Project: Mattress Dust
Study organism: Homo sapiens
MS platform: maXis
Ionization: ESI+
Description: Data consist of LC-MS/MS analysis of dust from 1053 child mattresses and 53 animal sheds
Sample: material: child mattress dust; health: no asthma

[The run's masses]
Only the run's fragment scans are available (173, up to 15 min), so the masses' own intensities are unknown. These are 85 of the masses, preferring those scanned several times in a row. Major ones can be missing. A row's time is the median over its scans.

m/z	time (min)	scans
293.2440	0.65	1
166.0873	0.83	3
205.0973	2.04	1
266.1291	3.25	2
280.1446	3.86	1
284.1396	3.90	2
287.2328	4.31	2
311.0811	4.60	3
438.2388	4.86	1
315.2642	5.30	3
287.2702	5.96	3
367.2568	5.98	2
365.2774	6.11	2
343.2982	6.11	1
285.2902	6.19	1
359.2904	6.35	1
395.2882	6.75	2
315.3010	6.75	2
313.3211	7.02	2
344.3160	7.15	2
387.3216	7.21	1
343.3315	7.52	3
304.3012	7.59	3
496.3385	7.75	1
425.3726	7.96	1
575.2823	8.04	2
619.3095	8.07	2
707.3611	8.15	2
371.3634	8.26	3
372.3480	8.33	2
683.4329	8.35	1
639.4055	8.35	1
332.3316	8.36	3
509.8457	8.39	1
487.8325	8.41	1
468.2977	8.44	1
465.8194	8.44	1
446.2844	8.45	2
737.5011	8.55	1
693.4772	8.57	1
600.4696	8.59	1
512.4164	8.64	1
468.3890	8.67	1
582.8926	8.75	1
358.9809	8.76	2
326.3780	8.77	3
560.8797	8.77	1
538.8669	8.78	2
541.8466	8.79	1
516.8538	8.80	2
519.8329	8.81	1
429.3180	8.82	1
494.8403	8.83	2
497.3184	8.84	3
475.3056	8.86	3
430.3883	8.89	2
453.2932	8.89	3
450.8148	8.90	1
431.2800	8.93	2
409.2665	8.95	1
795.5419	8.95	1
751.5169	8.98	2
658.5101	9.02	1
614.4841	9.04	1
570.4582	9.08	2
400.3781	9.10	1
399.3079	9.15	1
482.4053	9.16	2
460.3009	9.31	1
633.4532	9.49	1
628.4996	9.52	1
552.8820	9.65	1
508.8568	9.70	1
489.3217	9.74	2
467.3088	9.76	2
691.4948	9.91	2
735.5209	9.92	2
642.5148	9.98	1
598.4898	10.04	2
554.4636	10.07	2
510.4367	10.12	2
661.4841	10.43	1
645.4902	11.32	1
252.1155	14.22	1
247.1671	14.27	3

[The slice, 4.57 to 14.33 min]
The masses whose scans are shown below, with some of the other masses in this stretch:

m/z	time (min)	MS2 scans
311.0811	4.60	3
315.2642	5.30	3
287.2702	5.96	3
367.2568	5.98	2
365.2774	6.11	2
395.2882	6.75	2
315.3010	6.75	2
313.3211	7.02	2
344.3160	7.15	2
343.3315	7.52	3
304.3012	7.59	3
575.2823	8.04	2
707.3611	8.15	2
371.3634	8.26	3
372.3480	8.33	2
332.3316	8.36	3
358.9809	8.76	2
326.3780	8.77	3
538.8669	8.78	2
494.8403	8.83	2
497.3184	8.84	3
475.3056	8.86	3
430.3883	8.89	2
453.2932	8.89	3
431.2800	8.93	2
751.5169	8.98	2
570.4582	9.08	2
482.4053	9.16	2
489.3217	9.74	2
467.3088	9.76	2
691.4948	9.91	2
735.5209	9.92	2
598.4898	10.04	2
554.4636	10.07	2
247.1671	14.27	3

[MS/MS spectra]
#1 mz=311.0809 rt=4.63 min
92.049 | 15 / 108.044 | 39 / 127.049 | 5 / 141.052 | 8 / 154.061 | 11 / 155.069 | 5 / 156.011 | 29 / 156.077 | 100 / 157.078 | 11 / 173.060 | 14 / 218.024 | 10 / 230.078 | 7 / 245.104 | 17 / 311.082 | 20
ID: Assigned ions: 156.077 C6H10N3O2+, 108.044 C6H6NO+. Likely Sulfadimethoxine, COc1cc(NS(=O)(=O)c2ccc(N)cc2)nc(OC)n1 (C12H14N4O4S, [M+H]+). Estimated probability 0.78. Class: Benzene and substituted derivatives.
Chance of each structure for C12H14N4O4S [M+H]+: 78% Sulfadimethoxine, COc1cc(NS(=O)(=O)c2ccc(N)cc2)nc(OC)n1 | 9% sulphamoprine, COc1cc(OC)nc(NS(=O)(=O)c2ccc(N)cc2)n1 | 5% Sulfadoxine, COc1ncnc(NS(=O)(=O)c2ccc(N)cc2)c1OC | 8% none of these

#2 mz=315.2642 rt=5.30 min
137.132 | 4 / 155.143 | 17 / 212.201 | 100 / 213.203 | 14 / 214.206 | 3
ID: Peaks explained: 212.201 C13H26NO+, 155.143 C10H19O+. [M+H]+ of C17H34N2O3; best candidate, uncertain: 2-[3-(decanoylamino)propyl-dimethylazaniumyl]acetate, CCCCCCCCCC(=O)NCCC[N+](C)(C)CC(=O)[O-]. Estimated probability 0.54.
Chance of each structure for C17H34N2O3 [M+H]+: 54% 2-[3-(decanoylamino)propyl-dimethylazaniumyl]acetate, CCCCCCCCCC(=O)NCCC[N+](C)(C)CC(=O)[O-] | 46% none of these

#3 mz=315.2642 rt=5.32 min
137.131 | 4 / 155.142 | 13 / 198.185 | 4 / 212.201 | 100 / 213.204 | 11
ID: Assigned ions: 212.201 C13H26NO+, 155.142 C10H19O+. [M+H]+ of C17H34N2O3; best candidate, uncertain: 2-[3-(decanoylamino)propyl-dimethylazaniumyl]acetate, CCCCCCCCCC(=O)NCCC[N+](C)(C)CC(=O)[O-]. Estimated probability 0.54.
Chance of each structure for C17H34N2O3 [M+H]+: 54% 2-[3-(decanoylamino)propyl-dimethylazaniumyl]acetate, CCCCCCCCCC(=O)NCCC[N+](C)(C)CC(=O)[O-] | 46% none of these

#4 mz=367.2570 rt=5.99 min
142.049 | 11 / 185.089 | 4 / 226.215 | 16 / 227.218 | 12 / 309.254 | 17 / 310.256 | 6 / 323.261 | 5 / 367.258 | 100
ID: [M+Na]+ of C18H36N2O4; probably CCCCCCCCCCCC(=O)NCCN(CCO)CC(=O)O or a near isomer. Estimated probability 0.76.

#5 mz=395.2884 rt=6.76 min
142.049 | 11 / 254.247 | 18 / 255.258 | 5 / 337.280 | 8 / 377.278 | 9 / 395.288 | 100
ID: Assigned ions: 377.278 C20H38N2NaO3+, 337.280 C18H38N2NaO2+, 254.247 C16H32NO+. [M+Na]+ of C20H40N2O4; a weak lead is CCCCCCCCCCCCCC(=O)NCCN(CCO)CC(=O)O or something close to it. Estimated probability 0.59.

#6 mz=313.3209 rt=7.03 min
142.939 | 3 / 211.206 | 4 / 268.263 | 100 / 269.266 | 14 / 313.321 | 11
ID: Fragments: 268.263 C17H34NO+, 211.206 C14H27O+. [M+H]+ of C19H40N2O; probably N-[3-(dimethylamino)propyl]tetradecanamide, CCCCCCCCCCCCCC(=O)NCCCN(C)C or a near isomer. Estimated probability 0.81.

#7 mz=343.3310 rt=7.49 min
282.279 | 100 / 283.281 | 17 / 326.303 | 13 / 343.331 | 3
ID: Fragments: 326.303 C20H40NO2+, 282.279 C18H36NO+. C20H43N2O2+; most likely C20H42N2O2 as [M+H]+. No structure assigned. Estimated probability 0.99.

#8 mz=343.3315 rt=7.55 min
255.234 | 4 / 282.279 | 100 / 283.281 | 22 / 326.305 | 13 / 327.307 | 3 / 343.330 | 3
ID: Fragment formulas: 326.305 C20H40NO2+, 282.279 C18H36NO+, 255.234 C16H31O2+. C20H43N2O2+; most likely C20H42N2O2 as [M+H]+. No structure assigned. Estimated probability 0.99.

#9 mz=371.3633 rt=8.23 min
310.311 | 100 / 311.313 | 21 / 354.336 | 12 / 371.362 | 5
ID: Fragments: 354.336 C22H44NO2+, 310.311 C20H40NO+. C22H47N2O2+; most likely C22H46N2O2 as [M+H]+. No structure assigned. Estimated probability 0.99.

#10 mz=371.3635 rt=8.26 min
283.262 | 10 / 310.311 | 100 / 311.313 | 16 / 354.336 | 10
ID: Assigned ions: 354.336 C22H44NO2+, 310.311 C20H40NO+. C22H47N2O2+; most likely C22H46N2O2 as [M+H]+. No structure assigned. Estimated probability 0.99.

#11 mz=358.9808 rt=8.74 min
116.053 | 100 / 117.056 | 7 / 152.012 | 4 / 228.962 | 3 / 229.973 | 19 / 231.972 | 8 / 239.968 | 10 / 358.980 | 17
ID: Reads as aluminium adduct ion (AlC15H8O7S+). Estimated probability 0.62.

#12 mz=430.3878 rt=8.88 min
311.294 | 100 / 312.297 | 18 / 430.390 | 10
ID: [M]+ of C25H52NO4; a weak lead is bis(2-hydroxyethyl)-methyl-(2-octadecanoyloxyethyl)azanium, CCCCCCCCCCCCCCCCCC(=O)OCC[N+](C)(CCO)CCO or something close to it. Estimated probability 0.62.

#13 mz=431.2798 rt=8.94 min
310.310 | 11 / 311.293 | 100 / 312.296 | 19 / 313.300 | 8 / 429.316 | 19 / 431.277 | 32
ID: Ion formula probably C26H39O5+. This scan alone may not settle the call.

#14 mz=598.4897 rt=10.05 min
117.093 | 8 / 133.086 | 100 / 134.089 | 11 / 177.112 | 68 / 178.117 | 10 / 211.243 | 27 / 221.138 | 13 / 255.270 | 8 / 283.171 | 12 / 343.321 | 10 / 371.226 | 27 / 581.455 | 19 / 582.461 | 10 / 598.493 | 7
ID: [M+NH4]+ of C31H64O9; a weak lead is CCCCCCCCCCCCCCCOCCOCCOCCOCCOCCOCCOCCOCCO or something close to it. Estimated probability 0.51.
Chance of each structure for C31H64O9 [M+NH4]+: 41% CCCCCCCCCCCCCCCOCCOCCOCCOCCOCCOCCOCCOCCO | 59% none of these

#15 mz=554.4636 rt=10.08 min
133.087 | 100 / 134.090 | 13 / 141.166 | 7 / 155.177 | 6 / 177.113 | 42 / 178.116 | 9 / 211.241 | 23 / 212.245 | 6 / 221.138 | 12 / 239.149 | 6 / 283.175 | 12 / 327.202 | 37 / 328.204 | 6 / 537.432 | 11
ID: Assigned product ions: 327.202 C14H31O8+, 283.175 C12H27O7+, 211.241 C15H31+. [M+NH4]+ of C29H60O8; a weak lead is CCCCCCCCCCCCCCCOCCOCCOCCOCCOCCOCCOCCO or something close to it. Estimated probability 0.54.

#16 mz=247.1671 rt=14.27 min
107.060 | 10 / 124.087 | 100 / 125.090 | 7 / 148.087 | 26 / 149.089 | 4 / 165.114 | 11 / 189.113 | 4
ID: Fragments: 165.114 C8H13N4+, 148.087 C8H10N3+, 124.087 C6H10N3+, 107.060 C6H7N2+. Ion formula probably C12H19N6+. Estimated probability 0.74.

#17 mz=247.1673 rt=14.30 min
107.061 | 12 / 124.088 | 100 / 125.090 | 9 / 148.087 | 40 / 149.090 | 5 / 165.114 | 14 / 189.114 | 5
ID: Assigned ions: 148.087 C8H10N3+, 124.088 C6H10N3+. Ion formula probably C12H19N6+. Estimated probability 0.74.

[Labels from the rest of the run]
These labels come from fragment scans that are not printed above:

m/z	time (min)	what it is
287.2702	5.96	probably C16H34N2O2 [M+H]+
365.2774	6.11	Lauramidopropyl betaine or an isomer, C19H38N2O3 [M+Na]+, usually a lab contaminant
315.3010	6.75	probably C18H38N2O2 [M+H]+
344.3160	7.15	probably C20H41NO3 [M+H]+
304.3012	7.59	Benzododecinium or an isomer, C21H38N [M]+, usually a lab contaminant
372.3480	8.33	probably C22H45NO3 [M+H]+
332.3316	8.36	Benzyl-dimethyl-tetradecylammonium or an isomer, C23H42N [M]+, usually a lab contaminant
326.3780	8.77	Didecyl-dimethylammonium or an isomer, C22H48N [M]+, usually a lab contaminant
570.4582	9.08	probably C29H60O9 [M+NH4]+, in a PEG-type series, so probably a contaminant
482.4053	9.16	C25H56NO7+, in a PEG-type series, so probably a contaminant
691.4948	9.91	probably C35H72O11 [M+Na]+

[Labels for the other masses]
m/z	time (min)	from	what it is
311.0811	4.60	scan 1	likely Sulfadimethoxine, C12H14N4O4S [M+H]+, often an added standard
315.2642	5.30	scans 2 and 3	tentatively 2-[3-(decanoylamino)propyl-dimethylazaniumyl]acetate, C17H34N2O3 [M+H]+, usually a lab contaminant
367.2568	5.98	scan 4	likely CCCCCCCCCCCC(=O)NCCN(CCO)CC(=O)O or an isomer, C18H36N2O4 [M+Na]+, usually a lab contaminant
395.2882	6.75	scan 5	tentatively CCCCCCCCCCCCCC(=O)NCCN(CCO)CC(=O)O or an isomer, C20H40N2O4 [M+Na]+, usually a lab contaminant
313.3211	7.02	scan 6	likely N-[3-(dimethylamino)propyl]tetradecanamide or an isomer, C19H40N2O [M+H]+, usually a lab contaminant
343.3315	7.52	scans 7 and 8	probably C20H42N2O2 [M+H]+
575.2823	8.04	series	probably a PEG-type polymer or detergent, in a series with steps of C2H4O
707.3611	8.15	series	probably a PEG-type polymer or detergent, in a series with steps of C2H4O
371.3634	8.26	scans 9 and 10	probably C22H46N2O2 [M+H]+
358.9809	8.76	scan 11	probably an aluminium adduct ion
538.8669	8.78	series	probably a PEG-type polymer or detergent, in a series with steps of C2H4O
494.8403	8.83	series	probably a PEG-type polymer or detergent, in a series with steps of C2H4O
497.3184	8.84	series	probably a PEG-type polymer or detergent, in a series with steps of C2H4O
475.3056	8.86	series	probably a PEG-type polymer or detergent, in a series with steps of C2H4O
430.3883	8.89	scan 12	tentatively bis(2-hydroxyethyl)-methyl-(2-octadecanoyloxyethyl)azanium or an isomer, C25H52NO4 [M]+, usually a lab contaminant
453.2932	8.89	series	probably a PEG-type polymer or detergent, in a series with steps of C2H4O
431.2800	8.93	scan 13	tentatively C26H39O5+, in a PEG-type series, so probably a contaminant
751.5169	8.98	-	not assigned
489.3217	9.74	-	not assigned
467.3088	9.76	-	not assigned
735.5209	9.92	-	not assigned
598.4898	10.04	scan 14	tentatively CCCCCCCCCCCCCCCOCCOCCOCCOCCOCCOCCOCCOCCO or an isomer, C31H64O9 [M+NH4]+, usually a lab contaminant
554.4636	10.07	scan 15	tentatively CCCCCCCCCCCCCCCOCCOCCOCCOCCOCCOCCOCCO or an isomer, C29H60O8 [M+NH4]+, usually a lab contaminant
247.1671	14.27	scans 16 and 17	tentatively C12H19N6+